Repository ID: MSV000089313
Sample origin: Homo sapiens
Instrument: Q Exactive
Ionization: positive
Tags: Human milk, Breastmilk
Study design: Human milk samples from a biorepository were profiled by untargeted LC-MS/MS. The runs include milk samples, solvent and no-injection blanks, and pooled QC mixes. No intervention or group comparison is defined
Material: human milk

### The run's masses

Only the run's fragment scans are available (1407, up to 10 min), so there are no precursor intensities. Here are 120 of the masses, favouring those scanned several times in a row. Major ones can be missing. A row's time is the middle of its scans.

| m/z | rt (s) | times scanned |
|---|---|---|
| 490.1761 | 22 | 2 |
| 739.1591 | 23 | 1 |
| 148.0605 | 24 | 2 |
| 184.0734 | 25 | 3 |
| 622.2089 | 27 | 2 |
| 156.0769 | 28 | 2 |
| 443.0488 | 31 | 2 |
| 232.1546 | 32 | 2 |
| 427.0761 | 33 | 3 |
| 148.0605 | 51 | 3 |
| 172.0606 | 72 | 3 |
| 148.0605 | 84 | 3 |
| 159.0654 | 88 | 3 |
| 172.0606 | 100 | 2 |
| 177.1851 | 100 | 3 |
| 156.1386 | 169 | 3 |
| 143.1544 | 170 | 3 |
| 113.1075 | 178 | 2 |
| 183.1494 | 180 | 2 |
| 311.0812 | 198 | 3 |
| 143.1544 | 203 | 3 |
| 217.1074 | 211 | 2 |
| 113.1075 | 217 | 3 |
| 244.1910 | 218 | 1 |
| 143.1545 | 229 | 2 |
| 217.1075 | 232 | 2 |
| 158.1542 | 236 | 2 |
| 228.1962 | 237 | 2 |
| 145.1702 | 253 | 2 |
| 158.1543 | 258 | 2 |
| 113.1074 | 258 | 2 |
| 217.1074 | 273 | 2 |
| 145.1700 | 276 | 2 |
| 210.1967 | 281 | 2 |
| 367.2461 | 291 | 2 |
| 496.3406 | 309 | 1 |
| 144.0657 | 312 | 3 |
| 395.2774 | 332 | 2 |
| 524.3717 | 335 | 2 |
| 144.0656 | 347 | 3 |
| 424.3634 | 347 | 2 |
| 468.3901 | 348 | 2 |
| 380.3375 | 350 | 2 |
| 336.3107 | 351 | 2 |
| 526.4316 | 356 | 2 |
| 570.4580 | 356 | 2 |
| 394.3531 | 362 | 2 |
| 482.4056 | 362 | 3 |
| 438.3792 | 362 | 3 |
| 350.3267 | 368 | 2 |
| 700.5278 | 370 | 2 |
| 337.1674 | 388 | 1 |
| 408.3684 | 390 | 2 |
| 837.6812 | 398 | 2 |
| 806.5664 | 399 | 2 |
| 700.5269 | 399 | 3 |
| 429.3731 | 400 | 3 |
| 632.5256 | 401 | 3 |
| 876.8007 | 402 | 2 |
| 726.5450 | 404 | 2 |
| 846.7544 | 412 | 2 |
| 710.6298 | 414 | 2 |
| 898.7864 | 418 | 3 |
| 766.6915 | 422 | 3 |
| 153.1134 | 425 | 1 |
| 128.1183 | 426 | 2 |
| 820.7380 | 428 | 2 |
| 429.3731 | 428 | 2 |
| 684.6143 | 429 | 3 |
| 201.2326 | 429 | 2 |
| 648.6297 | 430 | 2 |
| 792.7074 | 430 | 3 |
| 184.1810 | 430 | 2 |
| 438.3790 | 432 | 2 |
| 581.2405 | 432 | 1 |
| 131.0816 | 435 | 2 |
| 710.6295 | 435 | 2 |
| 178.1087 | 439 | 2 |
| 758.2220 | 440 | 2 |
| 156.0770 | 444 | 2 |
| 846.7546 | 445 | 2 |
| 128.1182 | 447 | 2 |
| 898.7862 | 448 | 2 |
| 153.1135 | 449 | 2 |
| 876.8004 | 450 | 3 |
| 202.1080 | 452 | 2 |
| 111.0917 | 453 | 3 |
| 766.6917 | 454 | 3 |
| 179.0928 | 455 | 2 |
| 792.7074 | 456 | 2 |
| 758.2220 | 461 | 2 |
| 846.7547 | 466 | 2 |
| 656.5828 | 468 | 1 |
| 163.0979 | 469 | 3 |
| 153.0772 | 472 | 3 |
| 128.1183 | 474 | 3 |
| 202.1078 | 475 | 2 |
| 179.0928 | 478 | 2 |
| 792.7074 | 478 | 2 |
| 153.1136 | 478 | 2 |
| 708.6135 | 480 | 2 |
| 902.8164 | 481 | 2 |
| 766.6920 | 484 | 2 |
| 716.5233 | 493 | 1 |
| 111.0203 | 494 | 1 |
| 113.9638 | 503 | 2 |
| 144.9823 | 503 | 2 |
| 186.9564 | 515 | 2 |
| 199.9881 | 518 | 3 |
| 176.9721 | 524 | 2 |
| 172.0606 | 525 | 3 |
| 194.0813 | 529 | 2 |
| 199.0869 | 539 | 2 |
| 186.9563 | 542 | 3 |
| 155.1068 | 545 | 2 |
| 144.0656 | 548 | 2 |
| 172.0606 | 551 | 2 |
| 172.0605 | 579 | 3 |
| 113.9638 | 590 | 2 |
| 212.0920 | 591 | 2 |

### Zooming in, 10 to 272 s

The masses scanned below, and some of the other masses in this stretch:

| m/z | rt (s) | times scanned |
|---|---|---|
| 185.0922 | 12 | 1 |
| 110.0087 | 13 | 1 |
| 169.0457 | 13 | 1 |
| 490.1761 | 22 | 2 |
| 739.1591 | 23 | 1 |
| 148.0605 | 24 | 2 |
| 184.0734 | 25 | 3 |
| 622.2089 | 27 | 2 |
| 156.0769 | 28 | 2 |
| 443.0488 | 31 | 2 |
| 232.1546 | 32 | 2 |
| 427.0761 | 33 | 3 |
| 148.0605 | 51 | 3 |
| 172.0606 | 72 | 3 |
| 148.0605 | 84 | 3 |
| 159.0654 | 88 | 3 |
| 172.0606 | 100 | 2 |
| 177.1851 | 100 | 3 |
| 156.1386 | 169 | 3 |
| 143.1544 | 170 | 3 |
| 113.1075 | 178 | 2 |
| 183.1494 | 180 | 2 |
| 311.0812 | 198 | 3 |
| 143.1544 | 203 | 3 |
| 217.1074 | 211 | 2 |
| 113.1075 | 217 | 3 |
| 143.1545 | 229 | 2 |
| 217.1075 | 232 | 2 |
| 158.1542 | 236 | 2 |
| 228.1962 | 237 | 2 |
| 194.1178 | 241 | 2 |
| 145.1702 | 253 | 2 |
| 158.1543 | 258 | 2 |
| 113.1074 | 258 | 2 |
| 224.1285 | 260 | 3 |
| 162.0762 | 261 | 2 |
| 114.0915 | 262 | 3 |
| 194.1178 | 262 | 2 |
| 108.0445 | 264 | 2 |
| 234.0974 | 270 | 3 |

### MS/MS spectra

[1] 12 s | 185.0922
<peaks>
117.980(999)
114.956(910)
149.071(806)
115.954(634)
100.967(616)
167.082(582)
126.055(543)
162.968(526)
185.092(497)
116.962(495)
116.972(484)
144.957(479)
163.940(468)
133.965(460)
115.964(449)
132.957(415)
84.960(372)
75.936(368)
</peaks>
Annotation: Ion formula C8H13N2O3+; adduct and structure open. A better scan would help confirm this. Much of the strong signal is not assigned to this ion.

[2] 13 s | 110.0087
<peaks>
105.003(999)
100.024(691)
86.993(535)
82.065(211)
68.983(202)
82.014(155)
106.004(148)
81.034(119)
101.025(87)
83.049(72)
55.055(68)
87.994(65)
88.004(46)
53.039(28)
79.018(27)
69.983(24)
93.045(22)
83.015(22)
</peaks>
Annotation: Reads as magnesium adduct ion (MgC3H4NO2+). (p = 0.96)

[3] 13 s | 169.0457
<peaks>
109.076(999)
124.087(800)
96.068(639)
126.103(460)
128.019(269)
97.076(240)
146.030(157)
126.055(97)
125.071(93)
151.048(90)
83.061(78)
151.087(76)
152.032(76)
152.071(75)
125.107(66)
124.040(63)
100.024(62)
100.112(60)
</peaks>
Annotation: No confident formula. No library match.

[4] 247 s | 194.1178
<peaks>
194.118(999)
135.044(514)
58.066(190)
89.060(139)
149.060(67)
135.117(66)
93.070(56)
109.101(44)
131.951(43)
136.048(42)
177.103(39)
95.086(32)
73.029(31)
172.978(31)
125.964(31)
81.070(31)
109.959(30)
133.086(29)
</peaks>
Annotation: Ion formula C11H16NO2+; adduct and structure open. (p = 1.00).
Possible structures for C11H16NO2 [M]+ (probability): (4-carboxyphenyl)methyl-trimethylazanium, C[N+](C)(C)Cc1ccc(C(=O)O)cc1 (0.15) | not listed (0.85)
Peaks: 58.066 C3H8N+ | 73.029 C3H5O2+ | 81.070 C6H9+ | 93.070 C7H9+ | 95.086 C7H11+ (C4H5NO2 lost) | 109.101 C8H13+ (C3H3NO2 lost) | 135.044 C8H7O2+ (C3H9N lost) | 135.117 C10H15+ (CHNO2 lost) | 149.060 C9H9O2+ (C2H7N lost) | 194.118 C11H16NO2+ precursor

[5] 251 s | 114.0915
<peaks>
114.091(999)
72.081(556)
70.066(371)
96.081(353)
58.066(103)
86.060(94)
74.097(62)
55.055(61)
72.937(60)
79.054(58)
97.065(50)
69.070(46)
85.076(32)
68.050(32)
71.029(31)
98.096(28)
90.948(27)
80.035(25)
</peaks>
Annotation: Ion formula C6H12NO+; adduct and structure open. (p = 1.00).
Peaks: 55.055 C4H7+ (C2H5NO lost) | 58.066 C3H8N+ (C3H4O lost) | 68.050 C4H6N+ (C2H6O lost) | 69.070 C5H9+ (CH3NO lost) | 70.066 C4H8N+ (C2H4O lost) | 72.081 C4H10N+ (C2H2O lost) | 79.054 C6H7+ (H2O + NH3 lost) | 86.060 C4H8NO+ (C2H4 lost) | 96.081 C6H10N+ (H2O lost) | 97.065 C6H9O+ (NH3 lost) | 114.091 C6H12NO+ precursor

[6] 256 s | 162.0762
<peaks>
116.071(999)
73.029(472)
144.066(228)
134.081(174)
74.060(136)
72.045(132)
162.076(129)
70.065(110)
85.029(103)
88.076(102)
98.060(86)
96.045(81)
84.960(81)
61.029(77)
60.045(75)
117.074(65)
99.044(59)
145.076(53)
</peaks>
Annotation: Ion formula C6H12NO4+; adduct and structure open. (p = 1.00).
Peaks: 60.045 C2H6NO+ | 61.029 C2H5O2+ | 70.065 C4H8N+ (C2H4O4 lost) | 72.045 C3H6NO+ (C3H6O3 lost) | 73.029 C3H5O2+ (C3H7NO2 lost) | 74.060 C3H8NO+ (C3H4O3 lost) | 85.029 C4H5O2+ (C2H7NO2 lost) | 88.076 C4H10NO+ (C2H2O3 lost) | 96.045 C5H6NO+ | 98.060 C5H8NO+ (CH2O2 + H2O lost) | 99.044 C5H7O2+ (CH5NO2 lost) | 116.071 C5H10NO2+ (CH2O2 lost) | 134.081 C5H12NO3+ (CO lost) | 144.066 C6H10NO3+ (H2O lost) | 162.076 C6H12NO4+ precursor

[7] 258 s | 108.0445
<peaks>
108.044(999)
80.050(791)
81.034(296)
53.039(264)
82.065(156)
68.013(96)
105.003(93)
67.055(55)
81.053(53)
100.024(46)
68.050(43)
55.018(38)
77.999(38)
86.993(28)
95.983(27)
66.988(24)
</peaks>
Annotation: Ion formula C6H6NO+; adduct and structure open. (p = 0.99).
Possible structures (probability): 3-amino-4-hydroxycyclohexa-2,5-dien-1-one, NC1=CC(=O)C=CC1O as [M+H-H2O]+ (0.18) | Pyridine-3-carbaldehyde, O=Cc1cccnc1 as [M+H]+ (0.05) | not listed (0.77)
Peaks: 53.039 C4H5+ (C2HNO lost) | 55.018 C3H3O+ (C3H3N lost) | 68.013 C3H2NO+ (C3H4 lost) | 80.050 C5H6N+ (CO lost) | 81.034 C5H5O+ (HCN lost) | 108.044 C6H6NO+ precursor

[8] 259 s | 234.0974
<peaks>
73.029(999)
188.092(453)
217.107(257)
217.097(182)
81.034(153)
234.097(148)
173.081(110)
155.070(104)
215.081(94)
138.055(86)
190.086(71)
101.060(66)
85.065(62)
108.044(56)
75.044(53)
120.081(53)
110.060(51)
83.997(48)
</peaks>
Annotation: Ion formula C9H16NO6+; adduct and structure open. (p = 0.97).
Possible structures for C9H15NO6 [M+H]+ (probability): 2-[bis(2-formyloxyethyl)amino]ethyl formate, O=COCCN(CCOC=O)CCOC=O (0.17) | 2-[(1-carboxy-2-methylpropyl)amino]butanedioic acid, CC(C)C(NC(CC(=O)O)C(=O)O)C(=O)O (0.04) | 2-[[(1S)-1-carboxyethyl]amino]hexanedioic acid, CC(NC(CCCC(=O)O)C(=O)O)C(=O)O (0.03) | not listed (0.76)
Peaks: 73.029 C3H5O2+ | 75.044 C3H7O2+ | 81.034 C5H5O+ | 85.065 C5H9O+ | 101.060 C5H9O2+ | 108.044 C6H6NO+ | 110.060 C6H8NO+ | 120.081 C8H10N+ | 138.055 C7H8NO2+ | 155.070 C8H11O3+ (CH5NO3 lost) | 173.081 C8H13O4+ (CH3NO2 lost) | 188.092 C8H14NO4+ (CH2O2 lost) | 234.097 C9H16NO6+ precursor

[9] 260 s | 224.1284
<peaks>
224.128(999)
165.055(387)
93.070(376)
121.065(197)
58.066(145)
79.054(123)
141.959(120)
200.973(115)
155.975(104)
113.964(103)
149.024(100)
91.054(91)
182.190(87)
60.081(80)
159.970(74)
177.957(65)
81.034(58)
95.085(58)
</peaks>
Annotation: Ion formula C12H18NO3+; adduct and structure open. (p = 1.00).
Peaks: 58.066 C3H8N+ | 60.081 C3H10N+ | 79.054 C6H7+ | 81.034 C5H5O+ | 91.054 C7H7+ | 93.070 C7H9+ | 95.085 C7H11+ | 121.065 C8H9O+ | 165.055 C9H9O3+ (C3H9N lost) | 224.128 C12H18NO3+ precursor

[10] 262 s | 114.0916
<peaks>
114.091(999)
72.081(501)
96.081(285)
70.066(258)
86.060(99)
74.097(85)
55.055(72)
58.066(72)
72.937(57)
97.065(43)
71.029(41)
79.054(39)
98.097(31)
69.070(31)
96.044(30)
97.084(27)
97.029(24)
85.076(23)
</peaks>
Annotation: Ion formula C6H12NO+; adduct and structure open. (p = 1.00).
Peaks: 55.055 C4H7+ (C2H5NO lost) | 58.066 C3H8N+ (C3H4O lost) | 69.070 C5H9+ (CH3NO lost) | 70.066 C4H8N+ (C2H4O lost) | 72.081 C4H10N+ (C2H2O lost) | 79.054 C6H7+ (H2O + NH3 lost) | 86.060 C4H8NO+ (C2H4 lost) | 96.081 C6H10N+ (H2O lost) | 97.065 C6H9O+ (NH3 lost) | 114.091 C6H12NO+ precursor

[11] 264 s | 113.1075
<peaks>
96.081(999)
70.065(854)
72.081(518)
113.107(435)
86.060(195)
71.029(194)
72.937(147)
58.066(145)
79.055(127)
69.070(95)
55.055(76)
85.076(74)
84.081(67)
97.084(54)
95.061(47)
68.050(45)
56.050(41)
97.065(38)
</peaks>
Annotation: Ion formula C6H13N2+; adduct and structure open. (p = 1.00).
Peaks: 55.055 C4H7+ (C2H6N2 lost) | 56.050 C3H6N+ (C3H7N lost) | 58.066 C3H8N+ (C3H5N lost) | 68.050 C4H6N+ (C2H7N lost) | 69.070 C5H9+ (CH4N2 lost) | 70.065 C4H8N+ (C2H5N lost) | 72.081 C4H10N+ (C2H3N lost) | 84.081 C5H10N+ (CH3N lost) | 85.076 C4H9N2+ (C2H4 lost) | 96.081 C6H10N+ (NH3 lost) | 113.107 C6H13N2+ precursor

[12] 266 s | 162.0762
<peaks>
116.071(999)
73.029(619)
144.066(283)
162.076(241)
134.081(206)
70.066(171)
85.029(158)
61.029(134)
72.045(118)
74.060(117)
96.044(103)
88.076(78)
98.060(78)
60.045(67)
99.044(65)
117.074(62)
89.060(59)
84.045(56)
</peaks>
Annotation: Ion formula C6H12NO4+; adduct and structure open. (p = 1.00).
Peaks: 60.045 C2H6NO+ | 61.029 C2H5O2+ | 70.066 C4H8N+ (C2H4O4 lost) | 72.045 C3H6NO+ (C3H6O3 lost) | 73.029 C3H5O2+ (C3H7NO2 lost) | 74.060 C3H8NO+ (C3H4O3 lost) | 84.045 C4H6NO+ (C2H6O3 lost) | 85.029 C4H5O2+ (C2H7NO2 lost) | 88.076 C4H10NO+ (C2H2O3 lost) | 89.060 C4H9O2+ (C2H3NO2 lost) | 96.044 C5H6NO+ | 98.060 C5H8NO+ (CH2O2 + H2O lost) | 99.044 C5H7O2+ (CH5NO2 lost) | 116.071 C5H10NO2+ (CH2O2 lost) | 134.081 C5H12NO3+ (CO lost) | 144.066 C6H10NO3+ (H2O lost) | 162.076 C6H12NO4+ precursor

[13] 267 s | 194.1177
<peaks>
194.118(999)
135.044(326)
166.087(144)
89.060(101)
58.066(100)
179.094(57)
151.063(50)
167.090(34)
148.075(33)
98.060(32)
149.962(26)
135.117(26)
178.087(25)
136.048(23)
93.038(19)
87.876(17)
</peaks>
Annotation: Ion formula C11H16NO2+; adduct and structure open. (p = 0.97).
Possible structures (probability): Ethyl 4-(dimethylamino)benzoate, CCOC(=O)c1ccc(N(C)C)cc1 as [M+H]+ (0.06) | C[N+](C)(C)C=Cc1ccc(O)c(O)c1 as [M]+ (in silico) (0.04) | C[N+](C)(C)CC(=O)c1ccc(O)cc1 as [M]+ (in silico) (0.04) | not listed (0.86)
Peaks: 58.066 C3H8N+ | 98.060 C5H8NO+ (C6H8O lost) | 135.044 C8H7O2+ (C3H9N lost) | 135.117 C10H15+ (CHNO2 lost) | 148.075 C9H10NO+ (C2H6O lost) | 151.063 C8H9NO2+• | 166.087 C9H12NO2+ (C2H4 lost) | 178.087 C10H12NO2+ (CH4 lost) | 179.094 C10H13NO2+• | 194.118 C11H16NO2+ precursor

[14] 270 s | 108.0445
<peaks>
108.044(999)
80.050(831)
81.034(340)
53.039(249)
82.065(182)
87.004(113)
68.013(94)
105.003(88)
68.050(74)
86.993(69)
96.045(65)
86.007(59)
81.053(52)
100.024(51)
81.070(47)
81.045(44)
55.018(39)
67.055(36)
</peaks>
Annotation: Ion formula C6H6NO+; adduct and structure open. (p = 0.99).
Possible structures (probability): 3-amino-4-hydroxycyclohexa-2,5-dien-1-one, NC1=CC(=O)C=CC1O as [M+H-H2O]+ (0.18) | Pyridine-3-carbaldehyde, O=Cc1cccnc1 as [M+H]+ (0.05) | not listed (0.77)
Peaks: 53.039 C4H5+ (C2HNO lost) | 55.018 C3H3O+ (C3H3N lost) | 68.013 C3H2NO+ (C3H4 lost) | 80.050 C5H6N+ (CO lost) | 81.034 C5H5O+ (HCN lost) | 108.044 C6H6NO+ precursor

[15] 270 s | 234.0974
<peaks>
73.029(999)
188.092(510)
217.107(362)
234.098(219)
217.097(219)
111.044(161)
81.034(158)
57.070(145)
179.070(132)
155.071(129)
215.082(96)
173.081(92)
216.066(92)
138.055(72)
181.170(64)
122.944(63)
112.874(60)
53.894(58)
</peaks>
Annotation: Ion formula C9H16NO6+; adduct and structure open. (p = 0.97).
Possible structures for C9H15NO6 [M+H]+ (probability): 2-[bis(2-formyloxyethyl)amino]ethyl formate, O=COCCN(CCOC=O)CCOC=O (0.17) | 2-[(1-carboxy-2-methylpropyl)amino]butanedioic acid, CC(C)C(NC(CC(=O)O)C(=O)O)C(=O)O (0.04) | 2-[[(1S)-1-carboxyethyl]amino]hexanedioic acid, CC(NC(CCCC(=O)O)C(=O)O)C(=O)O (0.03) | not listed (0.76)
Peaks: 57.070 C4H9+ | 73.029 C3H5O2+ | 81.034 C5H5O+ | 111.044 C6H7O2+ | 138.055 C7H8NO2+ | 155.071 C8H11O3+ (CH5NO3 lost) | 173.081 C8H13O4+ (CH3NO2 lost) | 188.092 C8H14NO4+ (CH2O2 lost) | 234.098 C9H16NO6+ precursor

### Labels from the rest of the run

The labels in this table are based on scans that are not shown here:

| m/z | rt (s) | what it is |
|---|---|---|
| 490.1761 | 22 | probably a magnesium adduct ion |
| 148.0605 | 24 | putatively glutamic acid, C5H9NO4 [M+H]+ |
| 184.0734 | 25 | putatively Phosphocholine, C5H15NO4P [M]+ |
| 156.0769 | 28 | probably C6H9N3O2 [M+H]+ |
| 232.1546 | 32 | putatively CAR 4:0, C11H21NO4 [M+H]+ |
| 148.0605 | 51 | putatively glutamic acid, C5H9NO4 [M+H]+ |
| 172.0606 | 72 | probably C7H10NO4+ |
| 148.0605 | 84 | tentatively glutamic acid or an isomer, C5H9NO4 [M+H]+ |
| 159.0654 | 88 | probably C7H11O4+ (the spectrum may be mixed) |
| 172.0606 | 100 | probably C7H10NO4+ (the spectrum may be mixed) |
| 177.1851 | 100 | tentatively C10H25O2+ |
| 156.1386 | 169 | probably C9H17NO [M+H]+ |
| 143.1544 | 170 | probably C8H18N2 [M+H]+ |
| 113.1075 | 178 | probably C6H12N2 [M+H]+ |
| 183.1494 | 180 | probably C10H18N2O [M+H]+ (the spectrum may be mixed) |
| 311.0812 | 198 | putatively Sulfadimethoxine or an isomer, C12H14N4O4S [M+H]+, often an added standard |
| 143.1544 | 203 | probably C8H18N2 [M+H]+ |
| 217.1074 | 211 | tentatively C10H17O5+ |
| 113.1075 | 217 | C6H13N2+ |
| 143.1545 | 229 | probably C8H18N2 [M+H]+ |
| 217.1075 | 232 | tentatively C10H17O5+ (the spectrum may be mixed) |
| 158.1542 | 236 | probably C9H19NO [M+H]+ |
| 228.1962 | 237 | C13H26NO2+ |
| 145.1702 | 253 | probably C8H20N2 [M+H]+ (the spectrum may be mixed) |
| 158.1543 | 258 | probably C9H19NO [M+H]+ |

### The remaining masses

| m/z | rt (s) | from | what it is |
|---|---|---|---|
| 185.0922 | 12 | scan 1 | probably C8H13N2O3+ (the spectrum may be mixed) |
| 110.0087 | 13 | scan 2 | probably a magnesium adduct ion |
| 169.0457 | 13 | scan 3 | unassigned |
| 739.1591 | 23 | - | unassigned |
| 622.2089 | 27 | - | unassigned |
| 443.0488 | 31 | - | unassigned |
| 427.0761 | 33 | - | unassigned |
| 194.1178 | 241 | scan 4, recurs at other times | C11H16NO2+ (perhaps background, or a peak's tail) |
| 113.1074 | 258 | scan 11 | C6H13N2+ |
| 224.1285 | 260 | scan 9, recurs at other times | C12H18NO3+ (perhaps background, or a peak's tail) |
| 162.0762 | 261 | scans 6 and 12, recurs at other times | C6H12NO4+ (perhaps background, or a peak's tail) |
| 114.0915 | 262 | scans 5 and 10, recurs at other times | C6H12NO+ (perhaps background, or a peak's tail) |
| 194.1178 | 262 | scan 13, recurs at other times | C11H16NO2+ (perhaps background, or a peak's tail) |
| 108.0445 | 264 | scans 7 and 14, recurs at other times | C6H6NO+ (perhaps background, or a peak's tail) |
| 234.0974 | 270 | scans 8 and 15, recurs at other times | C9H16NO6+ (perhaps background, or a peak's tail) |